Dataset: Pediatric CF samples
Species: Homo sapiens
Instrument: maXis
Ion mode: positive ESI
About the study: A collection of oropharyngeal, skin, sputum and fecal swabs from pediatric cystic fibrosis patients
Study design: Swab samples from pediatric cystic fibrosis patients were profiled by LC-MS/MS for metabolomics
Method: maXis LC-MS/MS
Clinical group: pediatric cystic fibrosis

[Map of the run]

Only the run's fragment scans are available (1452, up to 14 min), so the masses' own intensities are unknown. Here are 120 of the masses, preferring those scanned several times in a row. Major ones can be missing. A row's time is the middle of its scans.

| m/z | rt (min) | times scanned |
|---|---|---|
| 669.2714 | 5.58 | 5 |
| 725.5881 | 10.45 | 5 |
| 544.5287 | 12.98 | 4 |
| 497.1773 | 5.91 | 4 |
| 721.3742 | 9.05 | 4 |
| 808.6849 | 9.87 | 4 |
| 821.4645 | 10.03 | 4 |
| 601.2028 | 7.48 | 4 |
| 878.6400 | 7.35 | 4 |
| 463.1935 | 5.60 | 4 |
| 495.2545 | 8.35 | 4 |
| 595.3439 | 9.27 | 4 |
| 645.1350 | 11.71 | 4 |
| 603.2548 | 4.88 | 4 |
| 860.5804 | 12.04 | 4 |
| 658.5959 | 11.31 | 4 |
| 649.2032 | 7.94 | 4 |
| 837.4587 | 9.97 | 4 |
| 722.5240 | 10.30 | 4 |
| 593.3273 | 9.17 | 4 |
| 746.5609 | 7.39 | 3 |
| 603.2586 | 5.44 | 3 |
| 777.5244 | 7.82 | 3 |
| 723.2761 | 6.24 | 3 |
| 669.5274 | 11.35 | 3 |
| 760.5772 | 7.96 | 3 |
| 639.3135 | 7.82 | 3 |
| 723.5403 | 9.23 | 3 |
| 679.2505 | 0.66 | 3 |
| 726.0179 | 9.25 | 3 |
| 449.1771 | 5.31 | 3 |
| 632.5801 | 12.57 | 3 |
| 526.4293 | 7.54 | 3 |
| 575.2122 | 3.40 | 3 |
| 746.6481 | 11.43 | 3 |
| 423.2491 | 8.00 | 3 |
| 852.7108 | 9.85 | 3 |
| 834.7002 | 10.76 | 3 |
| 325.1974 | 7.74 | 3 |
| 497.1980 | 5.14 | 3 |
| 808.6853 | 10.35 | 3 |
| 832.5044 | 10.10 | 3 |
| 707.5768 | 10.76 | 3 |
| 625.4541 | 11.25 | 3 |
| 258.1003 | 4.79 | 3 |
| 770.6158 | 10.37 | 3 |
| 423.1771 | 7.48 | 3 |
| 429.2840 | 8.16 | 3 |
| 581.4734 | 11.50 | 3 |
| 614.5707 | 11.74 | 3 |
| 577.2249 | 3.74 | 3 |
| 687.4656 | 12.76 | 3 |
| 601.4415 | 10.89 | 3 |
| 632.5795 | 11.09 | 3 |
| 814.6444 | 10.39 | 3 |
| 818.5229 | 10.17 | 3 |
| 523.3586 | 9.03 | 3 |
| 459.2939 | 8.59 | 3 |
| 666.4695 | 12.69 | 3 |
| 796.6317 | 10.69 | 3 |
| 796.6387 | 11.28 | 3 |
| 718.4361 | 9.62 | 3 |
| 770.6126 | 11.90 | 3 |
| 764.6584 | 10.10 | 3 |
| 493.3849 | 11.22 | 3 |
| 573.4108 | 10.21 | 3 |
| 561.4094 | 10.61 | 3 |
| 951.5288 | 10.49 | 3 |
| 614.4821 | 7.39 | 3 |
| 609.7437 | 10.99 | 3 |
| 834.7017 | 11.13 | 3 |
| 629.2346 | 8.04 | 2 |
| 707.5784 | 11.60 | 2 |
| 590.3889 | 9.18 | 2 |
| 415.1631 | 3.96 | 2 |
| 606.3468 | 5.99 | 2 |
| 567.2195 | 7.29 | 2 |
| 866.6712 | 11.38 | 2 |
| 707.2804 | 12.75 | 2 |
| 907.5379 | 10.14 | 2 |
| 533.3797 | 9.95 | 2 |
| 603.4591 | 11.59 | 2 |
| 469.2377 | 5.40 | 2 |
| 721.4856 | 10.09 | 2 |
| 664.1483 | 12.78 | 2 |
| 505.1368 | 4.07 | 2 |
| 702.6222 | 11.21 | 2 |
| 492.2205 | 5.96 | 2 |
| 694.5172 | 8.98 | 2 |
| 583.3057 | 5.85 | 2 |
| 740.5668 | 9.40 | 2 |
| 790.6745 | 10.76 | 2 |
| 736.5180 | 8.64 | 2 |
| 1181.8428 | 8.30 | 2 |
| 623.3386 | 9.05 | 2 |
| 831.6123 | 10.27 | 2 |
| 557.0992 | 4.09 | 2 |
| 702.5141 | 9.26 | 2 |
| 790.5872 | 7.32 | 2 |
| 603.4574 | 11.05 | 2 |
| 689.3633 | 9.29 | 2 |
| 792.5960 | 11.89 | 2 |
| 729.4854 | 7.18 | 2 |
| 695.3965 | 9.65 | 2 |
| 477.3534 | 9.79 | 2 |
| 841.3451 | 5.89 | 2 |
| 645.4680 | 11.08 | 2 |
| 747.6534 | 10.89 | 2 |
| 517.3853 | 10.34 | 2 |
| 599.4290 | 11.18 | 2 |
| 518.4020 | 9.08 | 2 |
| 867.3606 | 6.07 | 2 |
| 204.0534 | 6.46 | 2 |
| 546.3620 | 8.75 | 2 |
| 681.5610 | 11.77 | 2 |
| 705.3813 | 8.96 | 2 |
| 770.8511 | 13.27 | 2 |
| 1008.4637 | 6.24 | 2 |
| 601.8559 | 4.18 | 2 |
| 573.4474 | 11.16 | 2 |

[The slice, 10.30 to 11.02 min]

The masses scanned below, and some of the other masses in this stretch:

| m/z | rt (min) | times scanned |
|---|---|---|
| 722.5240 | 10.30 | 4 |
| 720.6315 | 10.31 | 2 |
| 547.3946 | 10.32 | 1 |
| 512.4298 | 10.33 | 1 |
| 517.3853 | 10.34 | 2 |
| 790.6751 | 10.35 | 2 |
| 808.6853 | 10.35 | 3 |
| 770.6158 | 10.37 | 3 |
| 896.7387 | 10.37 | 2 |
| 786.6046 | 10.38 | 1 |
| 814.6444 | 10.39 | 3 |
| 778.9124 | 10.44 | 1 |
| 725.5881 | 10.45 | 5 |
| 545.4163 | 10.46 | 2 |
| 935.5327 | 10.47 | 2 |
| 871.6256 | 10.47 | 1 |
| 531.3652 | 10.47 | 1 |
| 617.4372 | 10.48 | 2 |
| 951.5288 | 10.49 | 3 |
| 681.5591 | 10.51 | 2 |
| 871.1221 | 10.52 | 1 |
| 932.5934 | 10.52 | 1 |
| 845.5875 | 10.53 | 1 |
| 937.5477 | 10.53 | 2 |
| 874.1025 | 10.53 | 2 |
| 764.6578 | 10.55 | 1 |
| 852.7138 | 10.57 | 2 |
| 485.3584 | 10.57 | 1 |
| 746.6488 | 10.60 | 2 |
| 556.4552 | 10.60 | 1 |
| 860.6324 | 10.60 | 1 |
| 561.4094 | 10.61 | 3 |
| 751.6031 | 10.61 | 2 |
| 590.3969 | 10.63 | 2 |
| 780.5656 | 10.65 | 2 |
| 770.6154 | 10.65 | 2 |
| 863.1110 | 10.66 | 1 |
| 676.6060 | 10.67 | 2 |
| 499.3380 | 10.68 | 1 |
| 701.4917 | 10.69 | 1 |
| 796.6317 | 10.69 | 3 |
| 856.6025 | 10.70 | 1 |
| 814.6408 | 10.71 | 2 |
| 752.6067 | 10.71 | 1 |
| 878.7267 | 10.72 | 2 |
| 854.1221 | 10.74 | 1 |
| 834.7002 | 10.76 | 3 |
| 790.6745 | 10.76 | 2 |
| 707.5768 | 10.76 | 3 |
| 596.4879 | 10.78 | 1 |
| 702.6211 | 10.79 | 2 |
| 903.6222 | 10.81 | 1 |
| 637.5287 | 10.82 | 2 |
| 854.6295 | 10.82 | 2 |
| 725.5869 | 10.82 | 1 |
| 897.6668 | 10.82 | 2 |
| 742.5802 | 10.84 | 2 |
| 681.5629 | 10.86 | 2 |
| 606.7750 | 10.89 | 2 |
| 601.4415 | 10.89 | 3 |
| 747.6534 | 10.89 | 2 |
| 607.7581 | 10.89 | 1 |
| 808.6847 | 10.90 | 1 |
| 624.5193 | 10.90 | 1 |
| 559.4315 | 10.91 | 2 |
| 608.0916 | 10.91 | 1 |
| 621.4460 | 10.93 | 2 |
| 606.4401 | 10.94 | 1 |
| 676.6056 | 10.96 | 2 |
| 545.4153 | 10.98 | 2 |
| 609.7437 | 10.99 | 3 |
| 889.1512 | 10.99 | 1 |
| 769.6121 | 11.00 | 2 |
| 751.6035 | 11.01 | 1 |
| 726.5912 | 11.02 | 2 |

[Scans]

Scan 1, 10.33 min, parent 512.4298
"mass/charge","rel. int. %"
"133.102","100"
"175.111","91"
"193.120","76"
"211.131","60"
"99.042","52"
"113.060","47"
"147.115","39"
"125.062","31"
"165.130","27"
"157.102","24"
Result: Ion C30H58NO5+, likely [M+NH4]+ of C30H54O5; structure open. This scan alone may not settle the call.
Assigned peaks: 113.060: C6H9O2+ | 133.102: C10H13+ | 175.111: C12H15O+ | 211.131: C12H19O3+

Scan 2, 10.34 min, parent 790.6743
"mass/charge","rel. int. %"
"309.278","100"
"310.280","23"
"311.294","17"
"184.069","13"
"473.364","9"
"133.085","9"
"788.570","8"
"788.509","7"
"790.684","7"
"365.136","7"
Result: Ion formula probably C45H92NO9+. Another ion of the same compound would help confirm this.
Assigned peaks: 309.278: C20H37O2+ | 311.294: C20H39O2+

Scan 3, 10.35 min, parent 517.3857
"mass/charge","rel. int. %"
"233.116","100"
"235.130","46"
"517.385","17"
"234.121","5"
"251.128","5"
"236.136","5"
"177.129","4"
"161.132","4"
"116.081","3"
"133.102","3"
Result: Comes out with scan 1, and the two masses fit one molecule, C30H54O5, as [M+NH4]+ there and [M+Na]+ here. So this ion is probably C30H54NaO5+.
Assigned peaks: 233.116: C14H17O3+ | 235.130: C12H20NaO3+ | 251.128: C14H19O4+ | 517.385: C30H54NaO5+ precursor

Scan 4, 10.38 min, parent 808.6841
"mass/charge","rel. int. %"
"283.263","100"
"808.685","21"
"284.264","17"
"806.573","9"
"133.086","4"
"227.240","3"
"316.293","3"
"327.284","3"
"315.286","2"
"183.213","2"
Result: Tentatively CCCCCCCCCCCCCCCC(=O)OCCOCCOCCOCCOCCOCCOCCOCCOCCCCCCCCCCCCC or a related isomer (C45H90O10, [M+NH4]+). This scan alone may not settle the call.
Assigned peaks: 283.263: C18H35O2+ | 808.685: C45H94NO10+ precursor

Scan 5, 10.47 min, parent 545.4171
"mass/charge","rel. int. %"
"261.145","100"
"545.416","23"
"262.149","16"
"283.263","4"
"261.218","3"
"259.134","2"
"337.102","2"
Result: Ion formula probably C32H58NaO5+. This scan alone may not settle the call.
Assigned peaks: 261.145: C14H22NaO3+ | 545.416: C32H58NaO5+ precursor

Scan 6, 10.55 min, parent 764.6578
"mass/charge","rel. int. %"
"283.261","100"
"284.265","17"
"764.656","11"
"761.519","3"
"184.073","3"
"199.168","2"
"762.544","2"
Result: Ion formula probably C43H90NO9+.
Assigned peaks: 283.261: C18H35O2+ | 764.656: C43H90NO9+ precursor
Chance of each structure for C43H86O9 [M+NH4]+: CCCCCCCCCCCCCCCC(=O)OCCOCCOCCOCCOCCOCCOCCOCCCCCCCCCCCCC 48% | something else 52%

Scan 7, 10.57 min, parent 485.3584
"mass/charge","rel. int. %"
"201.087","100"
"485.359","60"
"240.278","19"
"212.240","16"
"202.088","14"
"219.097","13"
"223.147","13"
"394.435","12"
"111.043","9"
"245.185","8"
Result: Ion formula C29H50NaO4+; adduct and structure open. Another ion of the same compound would help confirm this.

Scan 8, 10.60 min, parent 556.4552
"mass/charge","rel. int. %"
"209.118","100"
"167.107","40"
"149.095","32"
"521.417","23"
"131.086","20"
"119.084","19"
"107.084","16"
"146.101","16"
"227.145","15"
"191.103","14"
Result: Ion formula probably C32H62NO6+.

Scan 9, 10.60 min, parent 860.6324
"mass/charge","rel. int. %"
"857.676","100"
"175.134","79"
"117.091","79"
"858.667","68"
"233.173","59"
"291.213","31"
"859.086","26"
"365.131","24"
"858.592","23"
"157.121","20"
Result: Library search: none. No formula scored well. By mass alone: 117.091 C6H13O2+.

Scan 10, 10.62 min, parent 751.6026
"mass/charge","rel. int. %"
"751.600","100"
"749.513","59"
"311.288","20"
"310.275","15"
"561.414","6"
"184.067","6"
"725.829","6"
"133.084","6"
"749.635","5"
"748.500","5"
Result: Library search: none. No formula scored well.

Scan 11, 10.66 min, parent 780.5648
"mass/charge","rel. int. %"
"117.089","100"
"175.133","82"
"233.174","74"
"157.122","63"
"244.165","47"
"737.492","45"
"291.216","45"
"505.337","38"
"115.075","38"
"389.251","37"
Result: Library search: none. No formula scored well. By mass alone: 157.122 C9H17O2+, 115.075 C6H11O2+.

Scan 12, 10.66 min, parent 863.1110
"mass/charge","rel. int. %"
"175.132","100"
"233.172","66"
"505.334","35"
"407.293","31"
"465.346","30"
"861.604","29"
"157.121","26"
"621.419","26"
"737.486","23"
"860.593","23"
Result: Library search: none. No formula scored well.

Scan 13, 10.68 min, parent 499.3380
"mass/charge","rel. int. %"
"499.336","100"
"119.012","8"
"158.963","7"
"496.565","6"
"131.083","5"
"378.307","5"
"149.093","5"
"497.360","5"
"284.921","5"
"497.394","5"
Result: Ion formula probably C29H48NaO5+. Another ion of the same compound would help confirm this.

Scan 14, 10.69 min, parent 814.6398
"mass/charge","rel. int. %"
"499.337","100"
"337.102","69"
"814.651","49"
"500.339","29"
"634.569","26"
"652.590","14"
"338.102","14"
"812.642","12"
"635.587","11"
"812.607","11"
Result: Ion formula probably C46H88NO10+. This scan alone may not settle the call.

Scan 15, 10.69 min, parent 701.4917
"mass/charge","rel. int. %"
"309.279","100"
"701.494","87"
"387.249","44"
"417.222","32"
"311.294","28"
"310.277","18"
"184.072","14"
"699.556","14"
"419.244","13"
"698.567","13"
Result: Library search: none. No formula scored well.

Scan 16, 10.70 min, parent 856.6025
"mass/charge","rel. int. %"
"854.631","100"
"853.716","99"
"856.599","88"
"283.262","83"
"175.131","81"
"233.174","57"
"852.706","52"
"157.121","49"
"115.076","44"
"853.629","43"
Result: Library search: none. No formula scored well. By mass alone: 115.076 C6H11O2+.

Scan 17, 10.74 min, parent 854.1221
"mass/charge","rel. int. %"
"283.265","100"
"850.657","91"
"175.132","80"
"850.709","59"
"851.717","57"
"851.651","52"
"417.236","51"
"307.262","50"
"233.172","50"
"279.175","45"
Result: Ion formula probably C24H39N7O19P3S+.

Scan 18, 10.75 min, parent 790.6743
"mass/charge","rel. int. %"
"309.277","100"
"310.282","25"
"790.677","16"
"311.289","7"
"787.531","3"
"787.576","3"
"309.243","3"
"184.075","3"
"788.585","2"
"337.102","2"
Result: Ion C45H92NO9+, likely [M+NH4]+ of C45H88O9; structure open.
Assigned peaks: 309.277: C20H37O2+ | 790.677: C45H92NO9+ precursor
Chance of each structure for C45H88O9 [M+NH4]+: CCCCCCCCC=CCCCCCCCC(=O)OCCOCCOCCOCCOCCOCCOCCOCCCCCCCCCCCCC (in silico) 20% | something else 80%

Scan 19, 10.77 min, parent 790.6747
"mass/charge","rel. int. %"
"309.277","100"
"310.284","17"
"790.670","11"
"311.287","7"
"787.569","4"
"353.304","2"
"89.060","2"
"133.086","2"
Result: Ion C45H92NO9+, likely [M+NH4]+ of C45H88O9; structure open.
Assigned peaks: 309.277: C20H37O2+ | 790.670: C45H92NO9+ precursor
Chance of each structure for C45H88O9 [M+NH4]+: CCCCCCCCC=CCCCCCCCC(=O)OCCOCCOCCOCCOCCOCCOCCOCCCCCCCCCCCCC (in silico) 13% | something else 87%

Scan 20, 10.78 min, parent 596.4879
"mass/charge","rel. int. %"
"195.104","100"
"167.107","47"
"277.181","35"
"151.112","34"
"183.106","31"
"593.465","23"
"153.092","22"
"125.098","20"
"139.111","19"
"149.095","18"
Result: Ion formula C35H66NO6+; adduct and structure open. This scan alone may not settle the call.

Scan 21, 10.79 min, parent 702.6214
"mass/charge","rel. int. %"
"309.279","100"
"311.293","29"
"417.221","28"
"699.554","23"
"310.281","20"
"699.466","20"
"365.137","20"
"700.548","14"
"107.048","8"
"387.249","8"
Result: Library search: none. Ranked ion formulas (unconfirmed): C41H84NO7+ 0.14.

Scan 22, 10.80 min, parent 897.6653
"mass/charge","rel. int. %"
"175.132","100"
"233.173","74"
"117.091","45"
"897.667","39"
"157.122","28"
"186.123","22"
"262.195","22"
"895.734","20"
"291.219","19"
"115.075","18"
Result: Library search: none. No formula scored well. By mass alone: 157.122 C9H17O2+, 117.091 C6H13O2+.

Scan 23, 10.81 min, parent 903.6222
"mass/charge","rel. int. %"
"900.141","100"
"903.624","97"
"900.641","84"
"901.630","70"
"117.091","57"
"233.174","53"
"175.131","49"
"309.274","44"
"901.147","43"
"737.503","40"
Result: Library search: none. No formula scored well. By mass alone: 117.091 C6H13O2+.

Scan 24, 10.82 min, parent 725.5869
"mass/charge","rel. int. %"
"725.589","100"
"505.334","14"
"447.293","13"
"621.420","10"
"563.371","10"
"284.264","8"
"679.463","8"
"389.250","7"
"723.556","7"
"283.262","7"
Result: Ion formula probably C41H82NaO8+. Another ion of the same compound would help confirm this.

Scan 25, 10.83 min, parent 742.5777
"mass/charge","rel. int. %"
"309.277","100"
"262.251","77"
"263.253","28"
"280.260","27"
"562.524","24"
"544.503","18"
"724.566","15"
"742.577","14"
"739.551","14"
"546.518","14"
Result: Ion formula C42H80NO9+; adduct and structure open. This scan alone may not settle the call.

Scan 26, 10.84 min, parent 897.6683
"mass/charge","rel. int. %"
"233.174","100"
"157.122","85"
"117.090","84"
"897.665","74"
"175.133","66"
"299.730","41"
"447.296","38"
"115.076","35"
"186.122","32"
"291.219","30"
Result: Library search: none. No formula scored well. By mass alone: 157.122 C9H17O2+.

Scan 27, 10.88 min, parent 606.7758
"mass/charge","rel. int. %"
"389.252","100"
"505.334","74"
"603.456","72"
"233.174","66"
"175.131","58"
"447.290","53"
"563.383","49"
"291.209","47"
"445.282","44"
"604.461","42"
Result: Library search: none. No formula scored well.

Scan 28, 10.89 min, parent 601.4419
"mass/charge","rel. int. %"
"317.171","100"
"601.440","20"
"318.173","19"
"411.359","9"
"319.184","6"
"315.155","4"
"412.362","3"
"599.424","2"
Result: Ion formula probably C37H61O6+. This scan alone may not settle the call. Much of the strong signal is not assigned to this ion.

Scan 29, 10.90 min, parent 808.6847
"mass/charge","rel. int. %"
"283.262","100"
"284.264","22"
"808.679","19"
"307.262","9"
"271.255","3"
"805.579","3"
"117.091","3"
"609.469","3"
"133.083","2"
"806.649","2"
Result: Tentatively CCCCCCCCCCCCCCCC(=O)OCCOCCOCCOCCOCCOCCOCCOCCOCCCCCCCCCCCCC or a related isomer (C45H90O10, [M+NH4]+).
Assigned peaks: 283.262: C18H35O2+ | 307.262: C20H35O2+ | 808.679: C45H94NO10+ precursor

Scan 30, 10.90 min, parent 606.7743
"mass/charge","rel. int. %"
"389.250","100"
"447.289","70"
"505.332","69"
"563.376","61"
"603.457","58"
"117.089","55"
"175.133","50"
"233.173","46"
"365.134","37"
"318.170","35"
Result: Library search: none. No formula scored well.

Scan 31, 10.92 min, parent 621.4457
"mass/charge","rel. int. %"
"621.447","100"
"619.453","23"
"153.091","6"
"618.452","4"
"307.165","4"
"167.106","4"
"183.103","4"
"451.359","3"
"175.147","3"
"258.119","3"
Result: Ion formula probably C38H62NaO5+. Another ion of the same compound would help confirm this.

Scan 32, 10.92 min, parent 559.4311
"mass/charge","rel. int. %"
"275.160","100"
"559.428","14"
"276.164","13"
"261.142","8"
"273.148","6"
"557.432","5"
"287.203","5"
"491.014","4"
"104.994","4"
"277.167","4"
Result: Ion formula probably C33H60NaO5+. This scan alone may not settle the call.
Assigned peaks: 275.160: C15H24NaO3+ | 559.428: C33H60NaO5+ precursor

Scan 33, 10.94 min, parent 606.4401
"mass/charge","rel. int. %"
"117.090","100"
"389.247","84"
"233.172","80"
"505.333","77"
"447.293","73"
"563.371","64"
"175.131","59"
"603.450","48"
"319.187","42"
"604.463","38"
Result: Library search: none. No formula scored well.

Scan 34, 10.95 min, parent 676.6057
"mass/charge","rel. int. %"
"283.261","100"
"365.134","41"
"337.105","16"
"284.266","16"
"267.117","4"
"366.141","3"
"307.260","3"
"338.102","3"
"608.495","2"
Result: Likely CCCCCCCCCCCCCCCC(=O)OCCOCCOCCOCCOCCOCCCCCCCCCCCCC or a close isomer (C39H78O7, [M+NH4]+).
Assigned peaks: 283.261: C18H35O2+

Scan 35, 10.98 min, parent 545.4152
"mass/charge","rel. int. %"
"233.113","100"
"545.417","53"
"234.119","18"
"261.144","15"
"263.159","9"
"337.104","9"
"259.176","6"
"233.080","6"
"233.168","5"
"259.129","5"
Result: Ion C32H58NaO5+, likely [M+Na]+ of C32H58O5; structure open. This scan alone may not settle the call.
Assigned peaks: 233.113: C12H18NaO3+ | 259.129: C14H20NaO3+ | 261.144: C14H22NaO3+ | 545.417: C32H58NaO5+ precursor

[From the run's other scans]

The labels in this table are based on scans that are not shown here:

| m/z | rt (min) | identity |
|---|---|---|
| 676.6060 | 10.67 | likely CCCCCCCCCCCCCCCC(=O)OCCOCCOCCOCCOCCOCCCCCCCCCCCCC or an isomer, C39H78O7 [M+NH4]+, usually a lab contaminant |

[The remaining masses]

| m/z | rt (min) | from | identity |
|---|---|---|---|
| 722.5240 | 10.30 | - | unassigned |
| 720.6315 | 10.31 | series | probably a PEG-type polymer or detergent, one of a series 44.026 Da apart in neutral mass |
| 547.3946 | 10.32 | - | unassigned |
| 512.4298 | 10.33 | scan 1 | probably C30H54O5 [M+NH4]+ |
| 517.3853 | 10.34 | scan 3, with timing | probably [M+Na]+ of the molecule that gives 512.4298 (C30H54O5) |
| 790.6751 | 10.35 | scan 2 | tentatively C45H92NO9+ |
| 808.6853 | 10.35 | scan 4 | tentatively CCCCCCCCCCCCCCCC(=O)OCCOCCOCCOCCOCCOCCOCCOCCOCCCCCCCCCCCCC or an isomer, C45H90O10 [M+NH4]+, usually a lab contaminant |
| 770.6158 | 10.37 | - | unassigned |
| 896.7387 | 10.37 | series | probably a PEG-type polymer or detergent, one of a series 44.026 Da apart in neutral mass |
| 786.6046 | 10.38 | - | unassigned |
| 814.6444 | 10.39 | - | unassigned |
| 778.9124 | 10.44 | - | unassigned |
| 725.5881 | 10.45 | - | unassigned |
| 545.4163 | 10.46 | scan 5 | tentatively C32H58NaO5+ |
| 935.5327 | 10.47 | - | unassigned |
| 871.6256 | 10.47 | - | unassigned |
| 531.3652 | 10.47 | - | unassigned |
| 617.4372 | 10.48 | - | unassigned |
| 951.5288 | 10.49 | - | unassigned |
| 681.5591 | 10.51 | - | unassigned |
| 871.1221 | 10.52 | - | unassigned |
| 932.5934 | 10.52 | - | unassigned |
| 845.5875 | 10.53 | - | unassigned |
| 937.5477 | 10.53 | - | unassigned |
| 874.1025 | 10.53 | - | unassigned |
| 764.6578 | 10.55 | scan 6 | tentatively C43H90NO9+, in a PEG-type series, so probably a contaminant |
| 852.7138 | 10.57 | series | probably a PEG-type polymer or detergent, one of a series 44.026 Da apart in neutral mass |
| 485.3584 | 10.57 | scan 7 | probably C29H50NaO4+ |
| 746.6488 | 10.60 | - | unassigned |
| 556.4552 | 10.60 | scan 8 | tentatively C32H62NO6+ |
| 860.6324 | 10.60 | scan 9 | unassigned |
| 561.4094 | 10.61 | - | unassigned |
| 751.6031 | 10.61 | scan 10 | unassigned |
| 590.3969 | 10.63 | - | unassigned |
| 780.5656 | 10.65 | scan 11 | unassigned |
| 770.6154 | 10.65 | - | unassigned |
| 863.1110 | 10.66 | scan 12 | unassigned |
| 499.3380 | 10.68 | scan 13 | tentatively C29H48NaO5+ |
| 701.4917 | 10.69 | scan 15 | unassigned |
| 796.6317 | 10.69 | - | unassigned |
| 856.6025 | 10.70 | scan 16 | unassigned |
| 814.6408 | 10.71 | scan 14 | tentatively C46H88NO10+ |
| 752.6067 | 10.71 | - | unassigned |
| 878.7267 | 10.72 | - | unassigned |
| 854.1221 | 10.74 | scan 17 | tentatively C24H39N7O19P3S+ |
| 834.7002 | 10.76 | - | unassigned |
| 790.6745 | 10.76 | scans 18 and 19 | probably C45H88O9 [M+NH4]+ |
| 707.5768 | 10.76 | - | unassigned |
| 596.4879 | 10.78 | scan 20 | probably C35H66NO6+ |
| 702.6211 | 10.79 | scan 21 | unassigned |
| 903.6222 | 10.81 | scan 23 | unassigned |
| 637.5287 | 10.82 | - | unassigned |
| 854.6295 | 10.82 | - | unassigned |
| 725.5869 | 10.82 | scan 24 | tentatively C41H82NaO8+ |
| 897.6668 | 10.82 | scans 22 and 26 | unassigned |
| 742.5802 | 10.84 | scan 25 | probably C42H80NO9+ |
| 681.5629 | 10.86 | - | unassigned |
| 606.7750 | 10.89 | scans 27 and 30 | unassigned |
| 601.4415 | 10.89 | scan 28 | tentatively C37H61O6+ (the spectrum may be mixed) |
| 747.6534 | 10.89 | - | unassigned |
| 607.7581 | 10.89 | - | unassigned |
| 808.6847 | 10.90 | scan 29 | tentatively CCCCCCCCCCCCCCCC(=O)OCCOCCOCCOCCOCCOCCOCCOCCOCCCCCCCCCCCCC or an isomer, C45H90O10 [M+NH4]+, usually a lab contaminant |
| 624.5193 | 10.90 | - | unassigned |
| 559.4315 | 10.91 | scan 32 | tentatively C33H60NaO5+ |
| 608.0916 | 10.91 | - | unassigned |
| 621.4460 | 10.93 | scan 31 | tentatively C38H62NaO5+ |
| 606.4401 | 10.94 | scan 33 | unassigned |
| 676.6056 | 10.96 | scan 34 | likely CCCCCCCCCCCCCCCC(=O)OCCOCCOCCOCCOCCOCCCCCCCCCCCCC or an isomer, C39H78O7 [M+NH4]+, usually a lab contaminant |
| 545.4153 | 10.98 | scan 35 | probably C32H58O5 [M+Na]+ |
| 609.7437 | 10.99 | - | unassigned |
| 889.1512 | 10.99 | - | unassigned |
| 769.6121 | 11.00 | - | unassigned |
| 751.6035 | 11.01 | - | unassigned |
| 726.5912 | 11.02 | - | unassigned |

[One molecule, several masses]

- At 10.33 min, 2 masses probably come from one molecule, C30H54O5: 512.4298 [M+NH4]+ and 517.3853 [M+Na]+.